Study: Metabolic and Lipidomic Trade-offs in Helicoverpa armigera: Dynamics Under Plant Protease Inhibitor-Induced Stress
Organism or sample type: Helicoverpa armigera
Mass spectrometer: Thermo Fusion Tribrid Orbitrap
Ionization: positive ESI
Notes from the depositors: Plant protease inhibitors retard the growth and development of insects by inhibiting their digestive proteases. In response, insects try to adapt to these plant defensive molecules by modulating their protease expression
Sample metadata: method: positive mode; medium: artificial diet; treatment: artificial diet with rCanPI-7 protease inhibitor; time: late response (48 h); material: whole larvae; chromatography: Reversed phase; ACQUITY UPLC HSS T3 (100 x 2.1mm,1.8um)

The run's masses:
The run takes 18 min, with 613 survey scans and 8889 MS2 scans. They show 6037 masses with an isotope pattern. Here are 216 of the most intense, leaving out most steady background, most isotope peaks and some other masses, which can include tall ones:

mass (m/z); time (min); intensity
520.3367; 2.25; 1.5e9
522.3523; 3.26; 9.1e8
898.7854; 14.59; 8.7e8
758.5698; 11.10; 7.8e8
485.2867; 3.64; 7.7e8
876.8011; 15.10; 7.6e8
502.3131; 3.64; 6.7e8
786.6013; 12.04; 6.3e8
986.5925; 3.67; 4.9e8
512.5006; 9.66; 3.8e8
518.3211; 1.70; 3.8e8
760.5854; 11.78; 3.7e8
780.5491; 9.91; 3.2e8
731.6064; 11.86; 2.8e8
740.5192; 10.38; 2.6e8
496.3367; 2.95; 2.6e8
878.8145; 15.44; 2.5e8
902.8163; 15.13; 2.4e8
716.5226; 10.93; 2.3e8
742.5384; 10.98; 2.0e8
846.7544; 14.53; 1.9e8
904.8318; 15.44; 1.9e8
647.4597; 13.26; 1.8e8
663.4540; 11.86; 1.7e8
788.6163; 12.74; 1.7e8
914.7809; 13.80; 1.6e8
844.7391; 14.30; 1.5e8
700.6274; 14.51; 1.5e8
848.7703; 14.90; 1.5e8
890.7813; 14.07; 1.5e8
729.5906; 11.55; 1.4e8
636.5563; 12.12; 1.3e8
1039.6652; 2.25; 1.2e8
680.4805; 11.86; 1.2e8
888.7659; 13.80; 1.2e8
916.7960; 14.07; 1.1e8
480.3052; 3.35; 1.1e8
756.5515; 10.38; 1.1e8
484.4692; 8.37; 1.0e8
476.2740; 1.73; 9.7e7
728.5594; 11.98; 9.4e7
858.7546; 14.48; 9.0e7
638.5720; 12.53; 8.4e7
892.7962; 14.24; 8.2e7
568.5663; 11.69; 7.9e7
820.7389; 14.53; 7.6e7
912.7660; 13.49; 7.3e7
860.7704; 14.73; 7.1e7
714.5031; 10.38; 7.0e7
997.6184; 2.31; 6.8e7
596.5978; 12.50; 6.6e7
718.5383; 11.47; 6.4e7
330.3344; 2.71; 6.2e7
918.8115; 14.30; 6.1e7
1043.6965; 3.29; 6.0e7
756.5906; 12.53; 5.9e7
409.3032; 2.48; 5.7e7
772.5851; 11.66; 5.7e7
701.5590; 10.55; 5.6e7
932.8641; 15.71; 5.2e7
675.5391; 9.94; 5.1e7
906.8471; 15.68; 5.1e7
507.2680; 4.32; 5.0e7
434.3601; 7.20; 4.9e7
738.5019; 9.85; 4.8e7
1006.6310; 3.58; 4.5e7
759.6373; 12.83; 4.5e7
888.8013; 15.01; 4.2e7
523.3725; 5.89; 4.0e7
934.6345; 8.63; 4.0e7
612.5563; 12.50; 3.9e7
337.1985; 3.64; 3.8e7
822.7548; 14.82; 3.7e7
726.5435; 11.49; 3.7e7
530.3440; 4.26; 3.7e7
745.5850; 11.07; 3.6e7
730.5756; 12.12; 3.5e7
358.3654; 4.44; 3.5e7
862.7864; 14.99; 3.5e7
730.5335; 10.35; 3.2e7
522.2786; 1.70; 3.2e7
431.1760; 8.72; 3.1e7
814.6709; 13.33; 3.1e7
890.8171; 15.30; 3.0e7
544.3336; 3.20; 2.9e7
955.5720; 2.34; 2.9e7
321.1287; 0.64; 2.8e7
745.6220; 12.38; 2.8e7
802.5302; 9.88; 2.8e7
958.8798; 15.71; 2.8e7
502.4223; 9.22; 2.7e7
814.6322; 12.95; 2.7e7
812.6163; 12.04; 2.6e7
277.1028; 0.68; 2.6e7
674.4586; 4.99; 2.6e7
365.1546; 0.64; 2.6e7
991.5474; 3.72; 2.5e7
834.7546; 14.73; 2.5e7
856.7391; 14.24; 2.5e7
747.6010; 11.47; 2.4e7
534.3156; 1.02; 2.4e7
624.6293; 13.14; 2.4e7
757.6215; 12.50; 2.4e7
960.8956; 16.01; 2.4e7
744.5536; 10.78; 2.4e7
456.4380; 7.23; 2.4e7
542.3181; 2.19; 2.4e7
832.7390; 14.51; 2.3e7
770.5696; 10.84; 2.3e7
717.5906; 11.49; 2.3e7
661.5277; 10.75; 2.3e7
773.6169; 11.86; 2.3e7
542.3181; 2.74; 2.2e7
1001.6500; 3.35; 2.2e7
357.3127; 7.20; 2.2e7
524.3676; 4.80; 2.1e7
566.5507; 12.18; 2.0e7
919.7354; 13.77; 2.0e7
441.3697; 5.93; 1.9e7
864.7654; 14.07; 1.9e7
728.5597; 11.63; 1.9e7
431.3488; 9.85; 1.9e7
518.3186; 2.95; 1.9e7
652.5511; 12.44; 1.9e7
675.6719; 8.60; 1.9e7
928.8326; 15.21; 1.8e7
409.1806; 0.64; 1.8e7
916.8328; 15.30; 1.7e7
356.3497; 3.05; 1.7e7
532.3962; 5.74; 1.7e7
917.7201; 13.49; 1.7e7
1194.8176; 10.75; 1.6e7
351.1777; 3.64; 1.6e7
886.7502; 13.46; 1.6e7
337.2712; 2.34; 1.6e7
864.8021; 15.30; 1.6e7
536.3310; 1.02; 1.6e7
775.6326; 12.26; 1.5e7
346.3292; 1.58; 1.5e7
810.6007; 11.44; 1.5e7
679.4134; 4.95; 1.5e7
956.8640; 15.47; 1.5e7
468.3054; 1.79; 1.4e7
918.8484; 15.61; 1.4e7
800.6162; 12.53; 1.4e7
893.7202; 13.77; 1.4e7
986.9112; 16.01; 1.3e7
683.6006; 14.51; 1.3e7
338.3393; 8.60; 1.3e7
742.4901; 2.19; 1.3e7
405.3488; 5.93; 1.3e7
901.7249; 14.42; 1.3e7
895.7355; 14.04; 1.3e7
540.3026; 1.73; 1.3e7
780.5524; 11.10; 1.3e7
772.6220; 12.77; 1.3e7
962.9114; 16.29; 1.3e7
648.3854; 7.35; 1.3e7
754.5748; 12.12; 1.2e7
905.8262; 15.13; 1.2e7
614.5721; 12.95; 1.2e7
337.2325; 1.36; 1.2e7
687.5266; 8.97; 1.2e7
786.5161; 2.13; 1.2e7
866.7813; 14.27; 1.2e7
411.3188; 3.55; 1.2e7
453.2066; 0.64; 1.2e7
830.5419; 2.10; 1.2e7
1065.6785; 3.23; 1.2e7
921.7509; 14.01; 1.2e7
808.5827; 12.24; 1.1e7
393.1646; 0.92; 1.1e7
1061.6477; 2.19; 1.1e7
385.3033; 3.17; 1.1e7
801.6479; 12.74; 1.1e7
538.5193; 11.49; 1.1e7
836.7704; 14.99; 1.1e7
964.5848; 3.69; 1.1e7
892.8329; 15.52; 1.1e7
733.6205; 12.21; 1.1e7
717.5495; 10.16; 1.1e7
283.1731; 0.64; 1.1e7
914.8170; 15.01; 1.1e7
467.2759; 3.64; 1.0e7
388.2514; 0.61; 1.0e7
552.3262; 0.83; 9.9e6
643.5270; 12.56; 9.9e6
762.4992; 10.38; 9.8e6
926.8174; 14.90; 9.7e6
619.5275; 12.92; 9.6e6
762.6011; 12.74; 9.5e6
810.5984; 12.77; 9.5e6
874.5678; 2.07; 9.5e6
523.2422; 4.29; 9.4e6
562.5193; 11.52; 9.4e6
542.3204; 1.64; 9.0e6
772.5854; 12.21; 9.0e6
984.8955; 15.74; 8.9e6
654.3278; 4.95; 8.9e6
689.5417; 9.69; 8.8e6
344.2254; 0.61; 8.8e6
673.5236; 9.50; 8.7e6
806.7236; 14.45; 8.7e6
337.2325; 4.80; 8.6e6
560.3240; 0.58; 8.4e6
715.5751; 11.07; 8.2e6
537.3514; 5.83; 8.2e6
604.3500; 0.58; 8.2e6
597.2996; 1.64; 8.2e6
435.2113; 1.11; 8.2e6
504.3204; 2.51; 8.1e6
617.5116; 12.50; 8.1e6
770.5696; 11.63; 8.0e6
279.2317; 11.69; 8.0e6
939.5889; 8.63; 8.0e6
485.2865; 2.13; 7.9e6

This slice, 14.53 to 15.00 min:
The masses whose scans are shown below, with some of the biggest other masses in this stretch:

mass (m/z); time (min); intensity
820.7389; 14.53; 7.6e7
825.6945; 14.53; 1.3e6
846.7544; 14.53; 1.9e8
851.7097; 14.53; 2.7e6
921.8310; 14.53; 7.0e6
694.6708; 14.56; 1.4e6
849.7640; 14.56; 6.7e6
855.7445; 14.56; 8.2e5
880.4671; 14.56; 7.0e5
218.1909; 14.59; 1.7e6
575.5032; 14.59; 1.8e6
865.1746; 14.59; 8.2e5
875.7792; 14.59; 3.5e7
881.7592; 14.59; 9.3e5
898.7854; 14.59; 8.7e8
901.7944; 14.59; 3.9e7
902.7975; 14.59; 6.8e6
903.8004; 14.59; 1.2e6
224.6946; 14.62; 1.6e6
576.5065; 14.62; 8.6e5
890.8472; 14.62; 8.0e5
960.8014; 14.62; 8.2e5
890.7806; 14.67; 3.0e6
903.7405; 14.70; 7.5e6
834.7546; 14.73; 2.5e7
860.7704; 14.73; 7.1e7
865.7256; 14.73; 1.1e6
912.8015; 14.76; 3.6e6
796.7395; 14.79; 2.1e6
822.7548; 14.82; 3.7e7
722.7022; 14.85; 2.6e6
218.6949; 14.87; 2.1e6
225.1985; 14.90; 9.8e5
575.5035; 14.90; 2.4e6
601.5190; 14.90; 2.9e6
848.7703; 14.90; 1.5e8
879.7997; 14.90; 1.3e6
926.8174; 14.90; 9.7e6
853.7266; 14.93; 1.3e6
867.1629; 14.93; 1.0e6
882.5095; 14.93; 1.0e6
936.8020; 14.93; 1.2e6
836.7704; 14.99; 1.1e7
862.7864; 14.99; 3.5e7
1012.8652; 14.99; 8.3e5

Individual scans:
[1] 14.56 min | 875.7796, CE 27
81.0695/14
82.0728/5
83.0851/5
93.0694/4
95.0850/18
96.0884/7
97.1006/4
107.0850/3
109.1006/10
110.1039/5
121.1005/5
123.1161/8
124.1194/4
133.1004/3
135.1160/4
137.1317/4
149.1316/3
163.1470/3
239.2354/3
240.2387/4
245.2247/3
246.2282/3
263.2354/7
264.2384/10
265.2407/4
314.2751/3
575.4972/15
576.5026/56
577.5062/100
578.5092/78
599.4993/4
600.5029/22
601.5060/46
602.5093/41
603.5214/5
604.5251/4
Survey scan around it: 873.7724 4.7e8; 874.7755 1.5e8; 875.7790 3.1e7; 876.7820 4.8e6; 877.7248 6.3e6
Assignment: Assigned product ions: 602.5093 C38H68NO4+, 578.5092 C36H68NO4+, 95.0850 C7H11+, 81.0695 C6H9+. Best ion formula, uncertain: C54H103N2O6+. Estimated probability 0.55.
Possible structures for C54H99NO6 [M+NH4]+ (probability): CCCCCC=CCC=CCCCCCCCC(=O)OC(COC(=O)CCCCCCCC=CCCCCCCCN)COC(=O)CCCCCCCCCCCCCCC (in silico) 0.07 | CCCCCC=CCC=CCCCCCCCC(=O)OCC(COC(=O)CCCCCCCC=CCCCCCCCN)OC(=O)CCCCCCCCCCCCCCC (in silico) 0.04 | none of these 0.89

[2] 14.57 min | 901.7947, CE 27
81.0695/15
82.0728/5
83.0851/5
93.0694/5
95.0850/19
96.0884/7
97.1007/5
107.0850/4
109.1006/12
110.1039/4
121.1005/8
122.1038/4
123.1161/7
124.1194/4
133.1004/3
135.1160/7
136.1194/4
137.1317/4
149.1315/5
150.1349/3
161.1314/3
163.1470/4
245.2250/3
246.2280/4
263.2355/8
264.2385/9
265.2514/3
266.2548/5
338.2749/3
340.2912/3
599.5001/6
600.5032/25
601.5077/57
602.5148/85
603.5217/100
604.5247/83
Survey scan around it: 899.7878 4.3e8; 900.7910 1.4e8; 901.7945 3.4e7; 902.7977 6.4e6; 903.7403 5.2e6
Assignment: Ion formula C56H105N2O6+; adduct and structure open. This ion alone may not settle the call. Estimated probability 0.91.

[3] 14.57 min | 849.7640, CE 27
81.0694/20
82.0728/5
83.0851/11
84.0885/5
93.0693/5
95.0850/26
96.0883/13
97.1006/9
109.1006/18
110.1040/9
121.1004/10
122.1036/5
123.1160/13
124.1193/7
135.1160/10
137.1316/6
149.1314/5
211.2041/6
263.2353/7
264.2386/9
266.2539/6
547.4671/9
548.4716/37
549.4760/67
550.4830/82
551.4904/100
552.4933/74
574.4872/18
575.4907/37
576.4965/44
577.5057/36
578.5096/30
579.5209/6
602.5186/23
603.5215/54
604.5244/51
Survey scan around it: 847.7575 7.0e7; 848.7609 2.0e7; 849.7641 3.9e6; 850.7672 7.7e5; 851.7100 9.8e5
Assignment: Ion formula C52H101N2O6+; adduct and structure open. This ion alone may not settle the call. Estimated probability 0.98.

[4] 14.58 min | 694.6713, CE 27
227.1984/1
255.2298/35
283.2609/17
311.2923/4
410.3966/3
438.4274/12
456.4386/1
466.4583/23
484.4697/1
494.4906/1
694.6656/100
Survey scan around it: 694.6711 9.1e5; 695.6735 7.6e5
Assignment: Fragments: 466.4583 C30H60NO2+, 283.2609 C18H35O2+, 255.2298 C16H31O2+. Best ion formula, uncertain: C44H88NO4+. Estimated probability 0.68.

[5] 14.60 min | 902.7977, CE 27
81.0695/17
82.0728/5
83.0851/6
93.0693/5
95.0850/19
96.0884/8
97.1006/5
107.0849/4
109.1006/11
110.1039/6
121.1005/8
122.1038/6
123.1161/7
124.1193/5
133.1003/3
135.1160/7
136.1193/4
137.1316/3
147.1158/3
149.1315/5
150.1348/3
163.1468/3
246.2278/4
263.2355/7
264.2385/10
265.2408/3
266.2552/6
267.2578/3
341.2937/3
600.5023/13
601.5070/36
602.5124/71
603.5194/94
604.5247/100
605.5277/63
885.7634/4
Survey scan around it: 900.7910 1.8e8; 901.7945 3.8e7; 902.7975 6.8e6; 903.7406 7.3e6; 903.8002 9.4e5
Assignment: Small ions: 135.1160 C10H15+, 121.1005 C9H13+, 109.1006 C8H13+, 95.0850 C7H11+, 81.0695 C6H9+.

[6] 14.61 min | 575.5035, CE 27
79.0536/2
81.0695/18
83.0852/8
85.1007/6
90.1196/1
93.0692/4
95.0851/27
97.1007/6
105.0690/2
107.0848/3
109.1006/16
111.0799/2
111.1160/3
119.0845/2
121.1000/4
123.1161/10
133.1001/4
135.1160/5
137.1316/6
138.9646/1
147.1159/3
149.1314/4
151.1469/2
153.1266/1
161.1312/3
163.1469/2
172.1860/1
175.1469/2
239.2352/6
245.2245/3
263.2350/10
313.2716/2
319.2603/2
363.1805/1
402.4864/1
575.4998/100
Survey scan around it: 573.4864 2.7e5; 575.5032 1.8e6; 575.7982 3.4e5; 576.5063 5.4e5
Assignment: Assigned product ions: 263.2350 C18H31O+, 123.1161 C9H15+, 109.1006 C8H13+, 95.0851 C7H11+, 83.0852 C6H11+, 81.0695 C6H9+. Ion C37H67O4+, likely [M+H-H2O]+ of C37H68O5; structure open. Estimated probability 0.95.

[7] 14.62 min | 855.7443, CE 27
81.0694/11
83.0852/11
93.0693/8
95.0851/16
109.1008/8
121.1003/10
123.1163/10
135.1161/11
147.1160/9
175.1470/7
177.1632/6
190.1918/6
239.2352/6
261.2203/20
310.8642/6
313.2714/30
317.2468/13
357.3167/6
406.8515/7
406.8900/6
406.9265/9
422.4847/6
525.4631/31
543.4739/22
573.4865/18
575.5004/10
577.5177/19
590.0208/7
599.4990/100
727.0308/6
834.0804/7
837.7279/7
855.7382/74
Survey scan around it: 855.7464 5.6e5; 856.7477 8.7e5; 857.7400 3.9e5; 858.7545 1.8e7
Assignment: Small ions: 135.1161 C10H15+, 123.1163 C9H15+, 95.0851 C7H11+, 83.0852 C6H11+, 81.0694 C6H9+.

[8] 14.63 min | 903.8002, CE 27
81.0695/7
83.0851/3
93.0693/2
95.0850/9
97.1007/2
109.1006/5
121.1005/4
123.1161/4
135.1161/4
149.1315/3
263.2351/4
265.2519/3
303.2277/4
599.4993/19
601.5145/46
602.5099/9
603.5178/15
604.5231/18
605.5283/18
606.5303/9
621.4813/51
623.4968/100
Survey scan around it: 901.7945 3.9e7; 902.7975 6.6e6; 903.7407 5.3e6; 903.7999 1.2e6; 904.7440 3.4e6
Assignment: Ion formula C57H107O7+; adduct and structure open. This ion alone may not settle the call. The spectrum may be mixed.

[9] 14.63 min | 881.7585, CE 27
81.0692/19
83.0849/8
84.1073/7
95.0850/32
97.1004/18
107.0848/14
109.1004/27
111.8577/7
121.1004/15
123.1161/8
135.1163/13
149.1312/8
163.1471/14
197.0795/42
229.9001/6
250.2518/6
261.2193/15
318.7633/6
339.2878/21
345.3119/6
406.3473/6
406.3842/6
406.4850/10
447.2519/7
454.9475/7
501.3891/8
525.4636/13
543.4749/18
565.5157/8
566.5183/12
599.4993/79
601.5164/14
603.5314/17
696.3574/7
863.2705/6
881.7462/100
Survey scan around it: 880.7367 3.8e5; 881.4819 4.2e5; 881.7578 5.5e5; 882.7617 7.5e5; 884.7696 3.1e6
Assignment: Small ions: 121.1004 C9H13+, 109.1004 C8H13+, 97.1004 C7H13+, 95.0850 C7H11+, 81.0692 C6H9+. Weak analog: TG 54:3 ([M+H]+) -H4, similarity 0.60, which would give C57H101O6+.

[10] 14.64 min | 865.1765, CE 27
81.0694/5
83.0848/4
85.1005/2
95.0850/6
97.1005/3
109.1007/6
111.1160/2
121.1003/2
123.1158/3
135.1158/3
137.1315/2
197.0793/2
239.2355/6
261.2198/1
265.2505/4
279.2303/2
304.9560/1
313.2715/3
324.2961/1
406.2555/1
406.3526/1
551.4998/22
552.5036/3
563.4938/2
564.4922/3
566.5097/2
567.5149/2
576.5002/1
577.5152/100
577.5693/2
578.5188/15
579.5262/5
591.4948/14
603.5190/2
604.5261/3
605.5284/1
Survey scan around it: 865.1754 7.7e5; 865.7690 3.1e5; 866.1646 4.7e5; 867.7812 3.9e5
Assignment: Small ions: 109.1007 C8H13+, 95.0850 C7H11+.

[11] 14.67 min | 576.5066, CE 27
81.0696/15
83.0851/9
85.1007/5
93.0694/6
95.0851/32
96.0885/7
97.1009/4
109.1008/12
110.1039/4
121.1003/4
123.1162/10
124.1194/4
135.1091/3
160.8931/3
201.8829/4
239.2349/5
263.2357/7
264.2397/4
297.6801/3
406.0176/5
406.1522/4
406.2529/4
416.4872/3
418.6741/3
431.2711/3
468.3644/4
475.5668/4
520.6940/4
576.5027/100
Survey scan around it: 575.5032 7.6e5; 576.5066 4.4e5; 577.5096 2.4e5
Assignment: Best ion formula, uncertain: C37H67O4+.

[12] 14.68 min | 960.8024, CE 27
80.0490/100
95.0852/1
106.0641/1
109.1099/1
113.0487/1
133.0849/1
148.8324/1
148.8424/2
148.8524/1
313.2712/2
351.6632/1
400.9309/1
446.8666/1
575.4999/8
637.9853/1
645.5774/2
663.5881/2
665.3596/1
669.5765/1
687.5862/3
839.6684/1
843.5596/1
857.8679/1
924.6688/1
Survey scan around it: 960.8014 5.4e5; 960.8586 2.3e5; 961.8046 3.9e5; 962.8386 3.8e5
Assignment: Best ion formula, uncertain: C62H106NO6+. Estimated probability 0.73.

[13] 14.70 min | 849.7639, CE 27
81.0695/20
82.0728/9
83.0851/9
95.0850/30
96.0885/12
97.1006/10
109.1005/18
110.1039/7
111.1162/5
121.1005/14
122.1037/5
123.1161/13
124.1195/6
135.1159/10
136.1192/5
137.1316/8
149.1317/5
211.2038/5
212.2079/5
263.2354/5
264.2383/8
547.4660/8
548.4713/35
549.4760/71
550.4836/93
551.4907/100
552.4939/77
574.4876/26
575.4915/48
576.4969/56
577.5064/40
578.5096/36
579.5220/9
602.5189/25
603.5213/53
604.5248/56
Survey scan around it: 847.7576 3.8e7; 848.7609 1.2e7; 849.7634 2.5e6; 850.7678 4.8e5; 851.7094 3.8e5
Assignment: Ion formula C52H101N2O6+; adduct and structure open. This ion alone may not settle the call. Estimated probability 0.98.

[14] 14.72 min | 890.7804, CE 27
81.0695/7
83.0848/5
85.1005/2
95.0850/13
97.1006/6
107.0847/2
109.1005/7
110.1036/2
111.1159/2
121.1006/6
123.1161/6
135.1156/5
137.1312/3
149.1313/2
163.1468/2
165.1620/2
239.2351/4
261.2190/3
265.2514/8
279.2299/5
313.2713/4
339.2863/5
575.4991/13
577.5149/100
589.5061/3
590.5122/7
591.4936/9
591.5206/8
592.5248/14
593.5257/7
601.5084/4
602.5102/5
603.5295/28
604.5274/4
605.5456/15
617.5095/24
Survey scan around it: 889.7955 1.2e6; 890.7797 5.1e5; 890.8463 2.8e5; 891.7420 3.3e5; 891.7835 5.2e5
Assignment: Fragments: 617.5095 C39H69O5+, 605.5456 C39H73O4+, 603.5295 C39H71O4+, 592.5248 C37H70NO4+, 577.5149 C37H69O4+, 95.0850 C7H11+. Ion C55H104NO7+, likely [M+NH4]+ of C55H100O7; structure open. Estimated probability 0.92.

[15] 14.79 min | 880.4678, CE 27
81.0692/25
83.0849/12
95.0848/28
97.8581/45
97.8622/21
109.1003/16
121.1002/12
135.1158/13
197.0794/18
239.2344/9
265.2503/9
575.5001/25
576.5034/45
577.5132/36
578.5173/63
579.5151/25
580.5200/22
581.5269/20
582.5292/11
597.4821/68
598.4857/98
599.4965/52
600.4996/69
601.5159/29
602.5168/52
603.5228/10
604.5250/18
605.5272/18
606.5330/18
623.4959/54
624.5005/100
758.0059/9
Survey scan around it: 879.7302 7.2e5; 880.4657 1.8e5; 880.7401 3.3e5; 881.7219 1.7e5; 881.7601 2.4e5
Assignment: Small ions: 135.1158 C10H15+, 109.1003 C8H13+, 95.0848 C7H11+, 83.0849 C6H11+, 81.0692 C6H9+. The spectrum may be mixed.

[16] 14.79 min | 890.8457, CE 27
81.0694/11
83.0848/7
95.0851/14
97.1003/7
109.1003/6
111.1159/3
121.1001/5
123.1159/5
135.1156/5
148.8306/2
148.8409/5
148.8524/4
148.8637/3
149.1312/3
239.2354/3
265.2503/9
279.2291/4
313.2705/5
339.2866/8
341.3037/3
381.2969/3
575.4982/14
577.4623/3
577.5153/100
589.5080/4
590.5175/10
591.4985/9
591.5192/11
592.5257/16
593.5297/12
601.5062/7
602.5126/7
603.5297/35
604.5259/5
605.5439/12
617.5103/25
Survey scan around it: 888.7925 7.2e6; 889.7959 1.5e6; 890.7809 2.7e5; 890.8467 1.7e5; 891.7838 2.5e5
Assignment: Small ions: 109.1003 C8H13+, 97.1003 C7H13+, 95.0851 C7H11+, 83.0848 C6H11+, 81.0694 C6H9+. The spectrum may be mixed.

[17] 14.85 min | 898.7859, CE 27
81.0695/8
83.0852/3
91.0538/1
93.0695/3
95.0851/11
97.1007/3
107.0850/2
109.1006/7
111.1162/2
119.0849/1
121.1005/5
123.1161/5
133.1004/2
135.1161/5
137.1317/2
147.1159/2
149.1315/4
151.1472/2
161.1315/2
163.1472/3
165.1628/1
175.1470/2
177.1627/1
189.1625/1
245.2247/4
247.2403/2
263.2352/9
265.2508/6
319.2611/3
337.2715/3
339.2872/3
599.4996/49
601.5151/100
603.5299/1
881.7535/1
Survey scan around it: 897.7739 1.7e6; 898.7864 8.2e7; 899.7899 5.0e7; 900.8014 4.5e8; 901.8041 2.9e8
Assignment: Fragments: 601.5151 C39H69O4+, 599.4996 C39H67O4+, 263.2352 C18H31O+, 95.0851 C7H11+. [M+NH4]+ of TG 54:5, C57H100O6 (rule-based lipid annotation).

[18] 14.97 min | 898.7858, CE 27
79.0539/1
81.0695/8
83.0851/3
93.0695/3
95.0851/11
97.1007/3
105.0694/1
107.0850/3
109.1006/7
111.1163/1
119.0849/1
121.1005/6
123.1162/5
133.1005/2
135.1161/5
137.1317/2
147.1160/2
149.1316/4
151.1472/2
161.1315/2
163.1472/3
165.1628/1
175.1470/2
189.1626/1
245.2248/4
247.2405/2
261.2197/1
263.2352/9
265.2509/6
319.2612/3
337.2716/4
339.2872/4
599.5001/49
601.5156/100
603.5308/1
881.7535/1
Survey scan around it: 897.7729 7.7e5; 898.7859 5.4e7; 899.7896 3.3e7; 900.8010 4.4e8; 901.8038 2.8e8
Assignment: Assigned product ions: 601.5156 C39H69O4+, 599.5001 C39H67O4+, 263.2352 C18H31O+, 95.0851 C7H11+. [M+NH4]+ of TG 54:5, C57H100O6 (rule-based lipid annotation).

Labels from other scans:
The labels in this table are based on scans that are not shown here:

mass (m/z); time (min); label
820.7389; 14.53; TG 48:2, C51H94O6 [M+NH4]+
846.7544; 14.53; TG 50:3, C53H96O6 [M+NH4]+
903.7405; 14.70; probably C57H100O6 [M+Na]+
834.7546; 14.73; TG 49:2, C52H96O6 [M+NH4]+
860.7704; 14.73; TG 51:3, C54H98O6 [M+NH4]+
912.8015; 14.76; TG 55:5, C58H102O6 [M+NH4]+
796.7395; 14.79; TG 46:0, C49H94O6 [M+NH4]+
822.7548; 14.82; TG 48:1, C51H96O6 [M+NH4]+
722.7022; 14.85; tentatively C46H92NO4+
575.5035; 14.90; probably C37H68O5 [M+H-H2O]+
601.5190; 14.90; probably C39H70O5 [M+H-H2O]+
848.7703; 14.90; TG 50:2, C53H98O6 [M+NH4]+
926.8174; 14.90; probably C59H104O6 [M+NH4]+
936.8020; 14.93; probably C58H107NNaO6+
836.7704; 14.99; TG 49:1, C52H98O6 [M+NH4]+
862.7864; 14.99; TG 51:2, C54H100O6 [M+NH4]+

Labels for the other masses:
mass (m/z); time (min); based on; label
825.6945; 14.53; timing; probably [M+Na]+ of the molecule that gives 820.7389 (TG 48:2)
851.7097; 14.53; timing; probably [M+Na]+ of the molecule that gives 846.7544 (TG 50:3)
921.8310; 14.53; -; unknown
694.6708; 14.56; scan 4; tentatively C44H88NO4+
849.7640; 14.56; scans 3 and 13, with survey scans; probably an isotope peak of 846.7544, and not the ion that its scan alone suggests
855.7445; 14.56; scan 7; unknown
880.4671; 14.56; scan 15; unknown
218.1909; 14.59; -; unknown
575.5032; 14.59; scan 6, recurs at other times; probably C37H68O5 [M+H-H2O]+ (perhaps background, or a peak's tail)
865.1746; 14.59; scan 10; unknown
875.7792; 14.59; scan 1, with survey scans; probably an isotope peak of 872.7703, and not the ion that its scan alone suggests
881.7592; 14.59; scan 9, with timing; probably [M+H]+ of the molecule that gives 898.7854 (TG 54:5)
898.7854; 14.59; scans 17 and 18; TG 54:5, C57H100O6 [M+NH4]+
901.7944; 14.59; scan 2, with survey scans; probably an isotope peak of 898.7854, and not the ion that its scan alone suggests
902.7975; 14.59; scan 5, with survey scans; probably an isotope peak of 898.7854
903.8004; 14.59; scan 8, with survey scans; probably an isotope peak of 898.7854, and not the ion that its scan alone suggests
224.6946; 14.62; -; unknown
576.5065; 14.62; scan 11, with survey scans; probably an isotope peak of 575.5032
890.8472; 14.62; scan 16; unknown
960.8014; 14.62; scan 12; tentatively C62H106NO6+
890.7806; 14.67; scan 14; probably C55H100O7 [M+NH4]+
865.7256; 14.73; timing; probably [M+Na]+ of the molecule that gives 860.7704 (TG 51:3)
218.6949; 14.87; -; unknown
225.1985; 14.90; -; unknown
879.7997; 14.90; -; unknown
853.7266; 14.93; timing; probably [M+Na]+ of the molecule that gives 848.7703 (TG 50:2)
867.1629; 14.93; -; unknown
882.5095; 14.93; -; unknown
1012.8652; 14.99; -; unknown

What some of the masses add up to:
- At 14.53 min, 2 masses probably come from one molecule, TG 50:3 (C53H96O6): 846.7544 [M+NH4]+ and 851.7097 [M+Na]+.
- At 14.53 min, 2 masses probably come from one molecule, TG 48:2 (C51H94O6): 820.7389 [M+NH4]+ and 825.6945 [M+Na]+.
- At 14.59 min, 2 masses probably come from one molecule, TG 54:5 (C57H100O6): 898.7854 [M+NH4]+ and 881.7592 [M+H]+.
- At 14.73 min, 2 masses probably come from one molecule, TG 51:3 (C54H98O6): 860.7704 [M+NH4]+ and 865.7256 [M+Na]+.
- At 14.90 min, 2 masses probably come from one molecule, TG 50:2 (C53H98O6): 848.7703 [M+NH4]+ and 853.7266 [M+Na]+.